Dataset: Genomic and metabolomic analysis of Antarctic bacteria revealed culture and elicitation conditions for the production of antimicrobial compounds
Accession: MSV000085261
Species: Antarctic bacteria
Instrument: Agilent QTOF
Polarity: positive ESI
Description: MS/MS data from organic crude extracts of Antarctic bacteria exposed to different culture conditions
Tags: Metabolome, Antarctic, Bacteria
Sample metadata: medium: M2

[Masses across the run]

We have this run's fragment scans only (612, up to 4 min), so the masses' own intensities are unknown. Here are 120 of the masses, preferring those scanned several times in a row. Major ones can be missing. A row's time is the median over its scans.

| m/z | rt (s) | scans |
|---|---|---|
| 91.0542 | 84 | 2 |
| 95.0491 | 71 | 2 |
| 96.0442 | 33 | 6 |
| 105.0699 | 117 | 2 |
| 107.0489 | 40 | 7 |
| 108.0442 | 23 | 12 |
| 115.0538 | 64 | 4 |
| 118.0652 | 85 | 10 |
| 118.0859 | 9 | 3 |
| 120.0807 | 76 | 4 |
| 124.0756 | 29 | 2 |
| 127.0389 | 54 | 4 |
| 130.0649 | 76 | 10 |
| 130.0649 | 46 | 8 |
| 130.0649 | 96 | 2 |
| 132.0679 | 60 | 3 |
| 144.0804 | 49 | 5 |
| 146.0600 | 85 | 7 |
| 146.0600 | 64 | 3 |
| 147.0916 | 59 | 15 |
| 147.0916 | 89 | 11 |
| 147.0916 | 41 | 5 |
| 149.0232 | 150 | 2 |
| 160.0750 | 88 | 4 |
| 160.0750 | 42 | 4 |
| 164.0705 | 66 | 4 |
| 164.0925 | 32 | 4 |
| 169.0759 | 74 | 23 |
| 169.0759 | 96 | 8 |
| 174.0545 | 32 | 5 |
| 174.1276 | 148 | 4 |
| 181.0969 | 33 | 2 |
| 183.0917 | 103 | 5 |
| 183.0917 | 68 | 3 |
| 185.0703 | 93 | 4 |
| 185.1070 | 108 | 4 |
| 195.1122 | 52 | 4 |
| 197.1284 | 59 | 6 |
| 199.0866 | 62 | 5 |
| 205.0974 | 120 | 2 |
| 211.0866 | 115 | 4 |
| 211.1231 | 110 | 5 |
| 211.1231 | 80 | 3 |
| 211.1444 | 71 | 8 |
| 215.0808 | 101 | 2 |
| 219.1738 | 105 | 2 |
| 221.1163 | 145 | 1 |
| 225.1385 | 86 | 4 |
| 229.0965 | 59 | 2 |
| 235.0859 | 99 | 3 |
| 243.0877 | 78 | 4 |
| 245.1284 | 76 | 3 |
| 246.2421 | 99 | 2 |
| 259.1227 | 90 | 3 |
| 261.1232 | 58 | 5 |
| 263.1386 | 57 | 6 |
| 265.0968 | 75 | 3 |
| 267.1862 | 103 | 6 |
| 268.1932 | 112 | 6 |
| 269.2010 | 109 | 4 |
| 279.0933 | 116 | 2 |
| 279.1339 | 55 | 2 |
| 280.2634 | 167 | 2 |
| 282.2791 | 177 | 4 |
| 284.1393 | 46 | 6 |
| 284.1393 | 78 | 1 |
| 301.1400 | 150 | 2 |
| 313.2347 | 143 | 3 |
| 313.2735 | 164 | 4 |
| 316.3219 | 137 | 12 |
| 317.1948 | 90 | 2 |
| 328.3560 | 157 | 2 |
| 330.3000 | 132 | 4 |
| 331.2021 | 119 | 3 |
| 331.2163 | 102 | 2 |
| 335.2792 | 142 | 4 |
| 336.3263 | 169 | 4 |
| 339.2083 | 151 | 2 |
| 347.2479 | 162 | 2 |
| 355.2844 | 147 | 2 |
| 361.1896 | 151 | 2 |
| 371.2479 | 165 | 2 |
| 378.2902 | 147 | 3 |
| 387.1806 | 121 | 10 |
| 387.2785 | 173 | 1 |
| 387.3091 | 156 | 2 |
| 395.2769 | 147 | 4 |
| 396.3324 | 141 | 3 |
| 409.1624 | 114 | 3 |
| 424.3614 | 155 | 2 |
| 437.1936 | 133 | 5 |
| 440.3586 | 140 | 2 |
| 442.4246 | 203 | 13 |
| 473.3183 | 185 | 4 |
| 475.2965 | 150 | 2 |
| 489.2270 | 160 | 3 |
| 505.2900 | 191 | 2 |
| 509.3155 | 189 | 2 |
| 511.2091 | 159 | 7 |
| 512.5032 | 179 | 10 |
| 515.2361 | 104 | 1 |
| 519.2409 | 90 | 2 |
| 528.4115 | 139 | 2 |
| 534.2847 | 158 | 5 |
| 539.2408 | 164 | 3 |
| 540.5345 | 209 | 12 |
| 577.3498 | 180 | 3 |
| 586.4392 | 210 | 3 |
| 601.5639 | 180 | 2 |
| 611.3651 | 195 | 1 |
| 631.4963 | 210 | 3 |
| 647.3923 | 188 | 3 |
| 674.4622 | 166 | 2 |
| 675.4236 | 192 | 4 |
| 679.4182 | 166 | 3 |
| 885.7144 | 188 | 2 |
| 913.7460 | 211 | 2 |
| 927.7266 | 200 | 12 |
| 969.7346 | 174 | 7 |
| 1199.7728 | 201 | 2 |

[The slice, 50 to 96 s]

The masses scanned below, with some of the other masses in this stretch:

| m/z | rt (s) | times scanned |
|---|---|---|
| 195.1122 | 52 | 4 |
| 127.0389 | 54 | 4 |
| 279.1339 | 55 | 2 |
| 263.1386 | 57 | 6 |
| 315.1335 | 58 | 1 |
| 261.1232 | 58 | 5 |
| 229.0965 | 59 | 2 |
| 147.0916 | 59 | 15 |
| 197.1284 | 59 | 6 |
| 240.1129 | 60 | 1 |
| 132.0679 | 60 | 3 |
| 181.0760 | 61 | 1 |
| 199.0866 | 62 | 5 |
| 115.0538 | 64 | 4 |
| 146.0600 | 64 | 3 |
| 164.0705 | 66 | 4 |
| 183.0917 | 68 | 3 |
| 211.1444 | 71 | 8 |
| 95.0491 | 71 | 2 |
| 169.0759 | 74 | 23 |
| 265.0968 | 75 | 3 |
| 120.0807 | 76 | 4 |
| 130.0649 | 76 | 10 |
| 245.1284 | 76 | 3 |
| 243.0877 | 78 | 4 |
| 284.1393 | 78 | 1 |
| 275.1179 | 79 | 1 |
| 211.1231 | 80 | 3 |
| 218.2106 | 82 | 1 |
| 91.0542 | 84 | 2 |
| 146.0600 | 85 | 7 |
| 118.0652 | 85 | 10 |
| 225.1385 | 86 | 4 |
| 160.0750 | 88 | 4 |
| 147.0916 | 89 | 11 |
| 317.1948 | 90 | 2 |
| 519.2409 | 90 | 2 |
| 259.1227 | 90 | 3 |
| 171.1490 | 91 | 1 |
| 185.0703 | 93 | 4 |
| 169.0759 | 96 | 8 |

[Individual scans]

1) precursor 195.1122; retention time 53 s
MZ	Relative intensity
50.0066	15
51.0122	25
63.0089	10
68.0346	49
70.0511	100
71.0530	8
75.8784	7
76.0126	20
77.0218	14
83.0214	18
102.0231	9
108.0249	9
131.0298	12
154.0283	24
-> Ion formula probably C10H15N2O2+. A better scan would help confirm this. Some main peaks are unassigned, so the spectrum may be mixed.

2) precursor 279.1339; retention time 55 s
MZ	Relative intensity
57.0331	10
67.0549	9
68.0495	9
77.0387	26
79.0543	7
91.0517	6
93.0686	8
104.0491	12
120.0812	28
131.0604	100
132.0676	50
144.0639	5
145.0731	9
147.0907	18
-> [M+H]+ of C14H18N2O4, probably alpha-ribazole, Cc1cc2ncn(C3OC(CO)C(O)C3O)c2cc1C. Confidence 0.76. Class: Nucleoside and nucleotide analogues.
Annotated peaks: m/z 57.0331 C3H5O+ | m/z 67.0549 C5H7+ | m/z 68.0495 C4H6N+ | m/z 77.0387 C6H5+ phenyl | m/z 79.0543 C6H7+ | m/z 93.0686 C7H9+ (C7H10N2O4 lost) | m/z 104.0491 C7H6N+ (C7H13NO4 lost) | m/z 120.0812 C8H10N+ (C6H9NO4 lost) | m/z 131.0604 C8H7N2+ (C6H12O4 lost) | m/z 144.0639 C6H10NO3+ (C8H9NO lost) | m/z 147.0907 C9H11N2+ (C5H8O4 lost)
Possible structures for C14H18N2O4 [M+H]+ (probability): alpha-ribazole, Cc1cc2ncn(C3OC(CO)C(O)C3O)c2cc1C (76%) | 2-(5,6-dimethylbenzimidazol-1-yl)oxane-3,4,5-triol, Cc1cc2ncn(C3OCC(O)C(O)C3O)c2cc1C (4%) | other (20%)

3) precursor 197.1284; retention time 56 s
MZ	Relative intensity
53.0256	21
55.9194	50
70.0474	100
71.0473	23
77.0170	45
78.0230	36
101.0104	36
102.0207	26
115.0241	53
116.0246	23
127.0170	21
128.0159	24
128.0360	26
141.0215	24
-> Ion formula probably C10H17N2O2+. A better scan would help confirm this. Some main peaks are unassigned, so the spectrum may be mixed.

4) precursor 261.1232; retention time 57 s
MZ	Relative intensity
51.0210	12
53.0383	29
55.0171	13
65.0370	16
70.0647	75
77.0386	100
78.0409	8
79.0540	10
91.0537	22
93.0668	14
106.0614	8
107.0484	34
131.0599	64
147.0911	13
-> Likely cyclo(tyrosyl-prolyl), O=C1NC(Cc2ccc(O)cc2)C(=O)N2CCCC12 or a close isomer (C14H16N2O3, [M+H]+). Confidence 0.70. Class: Carboxylic acids and derivatives.
Annotated peaks: m/z 53.0383 C4H5+ | m/z 55.0171 C3H3O+ | m/z 65.0370 C5H5+ (C9H12N2O3 lost) | m/z 70.0647 C4H8N+ (C10H9NO3 lost) | m/z 77.0386 C6H5+ (C8H12N2O3 lost) | m/z 79.0540 C6H7+ (C8H10N2O3 lost) | m/z 91.0537 C7H7+ (C7H10N2O3 lost) | m/z 93.0668 C2H9N2O2+ (C12H8O lost) | m/z 107.0484 C7H7O+ (C7H10N2O2 lost) | m/z 131.0599 C8H7N2+ (C6H10O3 lost) | m/z 147.0911 C9H11N2+ (C5H6O3 lost)

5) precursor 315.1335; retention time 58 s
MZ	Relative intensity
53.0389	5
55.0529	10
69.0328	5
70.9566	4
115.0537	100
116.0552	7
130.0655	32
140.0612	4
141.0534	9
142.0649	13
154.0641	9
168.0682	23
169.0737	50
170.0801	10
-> Ion C17H19N2O4+, likely [M+H]+ of C17H18N2O4; structure open. Confidence 0.72.
Annotated peaks: m/z 53.0389 C4H5+ | m/z 55.0529 C4H7+ | m/z 69.0328 C4H5O+ | m/z 115.0537 C9H7+ | m/z 130.0655 C9H8N+ (C8H11NO4 lost) | m/z 141.0534 C7H9O3+ (C10H10N2O lost) | m/z 142.0649 C10H8N+ (C7H11NO4 lost) | m/z 154.0641 C11H8N+ (C6H11NO4 lost) | m/z 169.0737 C11H9N2+ (C6H10O4 lost) | m/z 170.0801 C8H12NO3+ (C9H7NO lost)

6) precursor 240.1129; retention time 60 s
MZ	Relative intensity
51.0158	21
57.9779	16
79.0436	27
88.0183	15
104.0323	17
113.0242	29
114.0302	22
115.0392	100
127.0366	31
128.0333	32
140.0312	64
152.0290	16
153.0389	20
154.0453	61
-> Ion formula probably C14H14N3O+. Another ion of the same compound would help confirm this. Some main peaks are unassigned, so the spectrum may be mixed.

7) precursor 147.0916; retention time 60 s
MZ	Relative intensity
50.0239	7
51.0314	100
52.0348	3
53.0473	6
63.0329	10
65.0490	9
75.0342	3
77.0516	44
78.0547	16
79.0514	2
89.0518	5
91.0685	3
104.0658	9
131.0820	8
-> Ion formula C9H11N2+; adduct and structure open. A better scan would help confirm this. Some main peaks are unassigned, so the spectrum may be mixed.

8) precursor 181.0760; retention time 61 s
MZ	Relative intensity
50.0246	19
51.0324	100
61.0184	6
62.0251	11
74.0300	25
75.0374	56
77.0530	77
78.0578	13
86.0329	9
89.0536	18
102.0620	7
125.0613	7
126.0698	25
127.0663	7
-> Ion formula C12H9N2+; adduct and structure open. A better scan would help confirm this. Some main peaks are unassigned, so the spectrum may be mixed.

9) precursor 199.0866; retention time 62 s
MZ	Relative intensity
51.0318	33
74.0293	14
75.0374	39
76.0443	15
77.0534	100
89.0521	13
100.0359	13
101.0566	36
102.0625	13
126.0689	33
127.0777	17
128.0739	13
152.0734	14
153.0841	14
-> Ion formula C12H11N2O+; adduct and structure open. A better scan would help confirm this. Some main peaks are unassigned, so the spectrum may be mixed.

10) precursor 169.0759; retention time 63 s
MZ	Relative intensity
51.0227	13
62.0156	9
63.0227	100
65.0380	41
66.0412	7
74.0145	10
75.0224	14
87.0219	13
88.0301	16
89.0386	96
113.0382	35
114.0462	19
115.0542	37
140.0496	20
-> Tentatively Norharman, c1ccc2c(c1)[nH]c1cnccc12 (C11H8N2, [M+H]+). Confidence 0.53.
Annotated peaks: m/z 51.0227 C4H3+ (C7H6N2 lost) | m/z 63.0227 C5H3+ (C6H6N2 lost) | m/z 65.0380 C5H5+ (C6H4N2 lost) | m/z 89.0386 C7H5+ (C4H4N2 lost) | m/z 113.0382 C9H5+ (C2H4N2 lost) | m/z 115.0542 C9H7+ (C2H2N2 lost) | m/z 140.0496 C10H6N+ (CH3N lost)
Possible structures for C11H8N2 [M+H]+ (probability): Norharman, c1ccc2c(c1)[nH]c1cnccc12 (53%) | C1=Cc2c[nH]c3cccc(c23)C=N1 (4%) | other (43%)

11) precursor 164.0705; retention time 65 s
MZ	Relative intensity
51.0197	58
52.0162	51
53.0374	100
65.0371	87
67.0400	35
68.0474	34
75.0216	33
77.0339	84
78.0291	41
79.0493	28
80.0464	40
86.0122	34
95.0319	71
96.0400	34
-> Ion C9H10NO2+, likely [M+H]+ of C9H9NO2; structure open. Some main peaks are unassigned, so the spectrum may be mixed.

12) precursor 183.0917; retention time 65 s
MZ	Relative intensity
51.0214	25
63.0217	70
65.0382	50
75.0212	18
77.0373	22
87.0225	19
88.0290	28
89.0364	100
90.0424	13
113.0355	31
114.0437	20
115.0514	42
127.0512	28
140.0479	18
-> Ion formula C12H11N2+; adduct and structure open. Confidence 1.00.
Annotated peaks: m/z 51.0214 C4H3+ (C8H8N2 lost) | m/z 63.0217 C5H3+ (C7H8N2 lost) | m/z 65.0382 C5H5+ (C7H6N2 lost) | m/z 77.0373 C6H5+ (C6H6N2 lost) | m/z 140.0479 C10H6N+ (C2H5N lost)

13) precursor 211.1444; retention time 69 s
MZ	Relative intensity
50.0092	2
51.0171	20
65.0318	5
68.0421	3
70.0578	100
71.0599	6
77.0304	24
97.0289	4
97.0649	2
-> Ion formula probably C11H19N2O2+. A better scan would help confirm this. Some main peaks are unassigned, so the spectrum may be mixed.

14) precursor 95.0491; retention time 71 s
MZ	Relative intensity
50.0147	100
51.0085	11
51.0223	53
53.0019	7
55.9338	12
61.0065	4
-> Ion C6H7O+, likely [M+H]+ of C6H6O; structure open. Confidence 0.75.
Annotated peaks: m/z 51.0223 C4H3+ (C2H4O lost) | m/z 53.0019 C3HO+ (C3H6 lost)
Possible structures (probability): Phenol, Oc1ccccc1 as [M+H]+ (42%) | 3-methylpyrylium, Cc1ccc[o+]c1 as [M]+ (3%) | other (55%)

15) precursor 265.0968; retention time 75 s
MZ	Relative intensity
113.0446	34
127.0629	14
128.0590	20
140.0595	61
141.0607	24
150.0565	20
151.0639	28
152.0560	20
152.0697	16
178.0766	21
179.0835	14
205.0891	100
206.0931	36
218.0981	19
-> Ion formula C16H13N2O2+; adduct and structure open. A better scan would help confirm this.

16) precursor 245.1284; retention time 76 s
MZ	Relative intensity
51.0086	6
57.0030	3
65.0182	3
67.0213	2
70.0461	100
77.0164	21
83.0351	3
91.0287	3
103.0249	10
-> Ion formula probably C14H17N2O2+. A better scan would help confirm this. Some main peaks are unassigned, so the spectrum may be mixed.

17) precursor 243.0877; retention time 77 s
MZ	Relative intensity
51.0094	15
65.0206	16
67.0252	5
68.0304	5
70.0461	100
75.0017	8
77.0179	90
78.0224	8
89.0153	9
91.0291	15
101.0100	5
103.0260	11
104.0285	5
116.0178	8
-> Ion formula C12H11N4O2+; adduct and structure open. A better scan would help confirm this. Some main peaks are unassigned, so the spectrum may be mixed.

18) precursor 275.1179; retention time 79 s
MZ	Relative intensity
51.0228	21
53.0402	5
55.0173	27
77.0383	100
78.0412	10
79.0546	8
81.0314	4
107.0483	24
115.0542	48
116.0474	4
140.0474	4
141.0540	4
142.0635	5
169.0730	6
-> Low-mass fragments fit 115.0542 C9H7+, 79.0546 C6H7+, 55.0173 C3H3O+.

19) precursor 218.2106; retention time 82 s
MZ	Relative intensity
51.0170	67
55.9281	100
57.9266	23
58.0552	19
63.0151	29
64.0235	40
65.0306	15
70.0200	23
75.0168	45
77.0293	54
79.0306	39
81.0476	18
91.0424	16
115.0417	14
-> Ion formula probably C12H28NO2+. A better scan would help confirm this. Some main peaks are unassigned, so the spectrum may be mixed.

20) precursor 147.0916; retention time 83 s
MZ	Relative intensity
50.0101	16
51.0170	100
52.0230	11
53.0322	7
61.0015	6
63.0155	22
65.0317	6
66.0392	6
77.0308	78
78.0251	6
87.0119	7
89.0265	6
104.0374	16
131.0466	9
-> Ion formula probably C9H11N2+. Some main peaks are unassigned, so the spectrum may be mixed.

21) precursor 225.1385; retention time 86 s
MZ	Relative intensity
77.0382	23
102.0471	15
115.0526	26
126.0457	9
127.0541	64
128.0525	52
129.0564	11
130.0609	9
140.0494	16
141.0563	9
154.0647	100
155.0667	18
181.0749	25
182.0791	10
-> Ion C15H17N2+, likely [M+H]+ of C15H16N2; structure open. Confidence 0.83.
Annotated peaks: m/z 77.0382 C6H5+ (C9H12N2 lost) | m/z 115.0526 C9H7+ (C6H10N2 lost) | m/z 127.0541 C10H7+ (C5H10N2 lost) | m/z 140.0494 C10H6N+ (C5H11N lost) | m/z 154.0647 C11H8N+ (C4H9N lost) | m/z 181.0749 C12H9N2+ (C3H8 lost)
Possible structures for C15H16N2 [M+H]+ (probability): 1-butyl-9H-pyrido[3,4-b]indole, CCCCc1nccc2c1[nH]c1ccccc12 (23%) | 1-(2-methylpropyl)-9H-pyrido[3,4-b]indole, CC(C)Cc1nccc2c1[nH]c1ccccc12 (17%) | other (60%)

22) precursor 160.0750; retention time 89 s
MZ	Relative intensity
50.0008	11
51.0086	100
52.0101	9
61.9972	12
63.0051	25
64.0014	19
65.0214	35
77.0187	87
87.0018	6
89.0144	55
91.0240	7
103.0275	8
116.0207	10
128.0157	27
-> Ion formula C10H10NO+; adduct and structure open. A better scan would help confirm this. Some main peaks are unassigned, so the spectrum may be mixed.

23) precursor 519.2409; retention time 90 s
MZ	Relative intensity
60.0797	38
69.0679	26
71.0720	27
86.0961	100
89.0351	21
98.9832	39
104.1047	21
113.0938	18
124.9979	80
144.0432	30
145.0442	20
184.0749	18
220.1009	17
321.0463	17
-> Low-mass fragments fit 86.0961 C5H12N+, 60.0797 C3H10N+.

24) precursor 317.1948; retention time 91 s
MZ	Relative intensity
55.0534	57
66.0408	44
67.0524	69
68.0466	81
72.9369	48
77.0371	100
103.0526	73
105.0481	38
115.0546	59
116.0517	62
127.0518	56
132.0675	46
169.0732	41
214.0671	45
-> Low-mass fragments fit 115.0546 C9H7+, 55.0534 C4H7+.

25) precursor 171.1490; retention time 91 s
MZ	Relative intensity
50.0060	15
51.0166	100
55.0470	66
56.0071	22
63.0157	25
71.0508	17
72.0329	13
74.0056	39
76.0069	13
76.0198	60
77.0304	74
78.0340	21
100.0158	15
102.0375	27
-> Ion formula probably C9H19N2O+. A better scan would help confirm this. Some main peaks are unassigned, so the spectrum may be mixed.

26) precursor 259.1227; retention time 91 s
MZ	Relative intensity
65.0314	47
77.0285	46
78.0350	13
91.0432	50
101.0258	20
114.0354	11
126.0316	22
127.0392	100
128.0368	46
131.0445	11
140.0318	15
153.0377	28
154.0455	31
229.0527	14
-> Ion formula C18H15N2+; adduct and structure open. A better scan would help confirm this. Some main peaks are unassigned, so the spectrum may be mixed.

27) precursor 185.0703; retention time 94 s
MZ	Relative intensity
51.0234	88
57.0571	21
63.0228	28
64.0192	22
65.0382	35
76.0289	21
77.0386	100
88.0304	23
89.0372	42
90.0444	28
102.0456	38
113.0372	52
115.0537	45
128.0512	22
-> Ion formula probably C11H9N2O+. Confidence 0.63.
Annotated peaks: m/z 51.0234 C4H3+ (C7H6N2O lost) | m/z 63.0228 C5H3+ (C6H6N2O lost) | m/z 64.0192 C4H2N+ (C7H7NO lost) | m/z 65.0382 C5H5+ (C6H4N2O lost) | m/z 77.0386 C6H5+ (C5H4N2O lost) | m/z 89.0372 C7H5+ (C4H4N2O lost) | m/z 113.0372 C9H5+ (C2H4N2O lost) | m/z 115.0537 C9H7+ (C2H2N2O lost)

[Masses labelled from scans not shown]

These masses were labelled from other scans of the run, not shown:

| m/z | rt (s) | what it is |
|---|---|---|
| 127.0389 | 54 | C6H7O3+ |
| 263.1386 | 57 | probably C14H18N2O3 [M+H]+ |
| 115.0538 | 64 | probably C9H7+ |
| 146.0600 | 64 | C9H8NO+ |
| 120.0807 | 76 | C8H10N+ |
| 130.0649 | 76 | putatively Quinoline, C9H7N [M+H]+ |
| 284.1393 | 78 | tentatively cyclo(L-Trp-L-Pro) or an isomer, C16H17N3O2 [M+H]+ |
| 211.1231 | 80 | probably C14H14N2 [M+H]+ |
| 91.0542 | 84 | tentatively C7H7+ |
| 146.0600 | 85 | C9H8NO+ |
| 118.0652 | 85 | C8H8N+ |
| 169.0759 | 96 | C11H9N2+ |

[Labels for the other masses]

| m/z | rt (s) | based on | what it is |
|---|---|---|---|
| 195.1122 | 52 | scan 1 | tentatively C10H15N2O2+ (the spectrum may be mixed) |
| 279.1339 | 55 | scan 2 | likely alpha-ribazole, C14H18N2O4 [M+H]+ |
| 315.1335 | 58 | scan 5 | probably C17H18N2O4 [M+H]+ |
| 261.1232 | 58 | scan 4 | likely cyclo(tyrosyl-prolyl) or an isomer, C14H16N2O3 [M+H]+ |
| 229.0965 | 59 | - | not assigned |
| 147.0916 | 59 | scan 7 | probably C9H11N2+ (the spectrum may be mixed) |
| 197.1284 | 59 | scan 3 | tentatively C10H17N2O2+ (the spectrum may be mixed) |
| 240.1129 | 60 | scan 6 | tentatively C14H14N3O+ (the spectrum may be mixed) |
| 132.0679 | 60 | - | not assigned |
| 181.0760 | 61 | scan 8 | probably C12H9N2+ (the spectrum may be mixed) |
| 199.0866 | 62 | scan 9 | probably C12H11N2O+ (the spectrum may be mixed) |
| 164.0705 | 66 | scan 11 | probably C9H9NO2 [M+H]+ (the spectrum may be mixed) |
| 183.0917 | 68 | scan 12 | C12H11N2+ |
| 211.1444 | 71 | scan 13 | tentatively C11H19N2O2+ (the spectrum may be mixed) |
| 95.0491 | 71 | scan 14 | probably C6H6O [M+H]+ |
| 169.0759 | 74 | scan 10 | tentatively Norharman, C11H8N2 [M+H]+ |
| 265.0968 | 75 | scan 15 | probably C16H13N2O2+ |
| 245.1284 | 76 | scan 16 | tentatively C14H17N2O2+ (the spectrum may be mixed) |
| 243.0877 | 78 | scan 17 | probably C12H11N4O2+ (the spectrum may be mixed) |
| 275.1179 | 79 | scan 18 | not assigned |
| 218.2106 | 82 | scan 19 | tentatively C12H28NO2+ (the spectrum may be mixed) |
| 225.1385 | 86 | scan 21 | probably C15H16N2 [M+H]+ |
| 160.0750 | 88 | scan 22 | probably C10H10NO+ (the spectrum may be mixed) |
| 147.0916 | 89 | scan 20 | tentatively C9H11N2+ (the spectrum may be mixed) |
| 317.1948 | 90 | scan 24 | not assigned |
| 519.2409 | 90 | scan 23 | not assigned |
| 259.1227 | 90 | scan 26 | probably C18H15N2+ (the spectrum may be mixed) |
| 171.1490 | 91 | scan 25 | tentatively C9H19N2O+ (the spectrum may be mixed) |
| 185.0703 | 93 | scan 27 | tentatively C11H9N2O+ |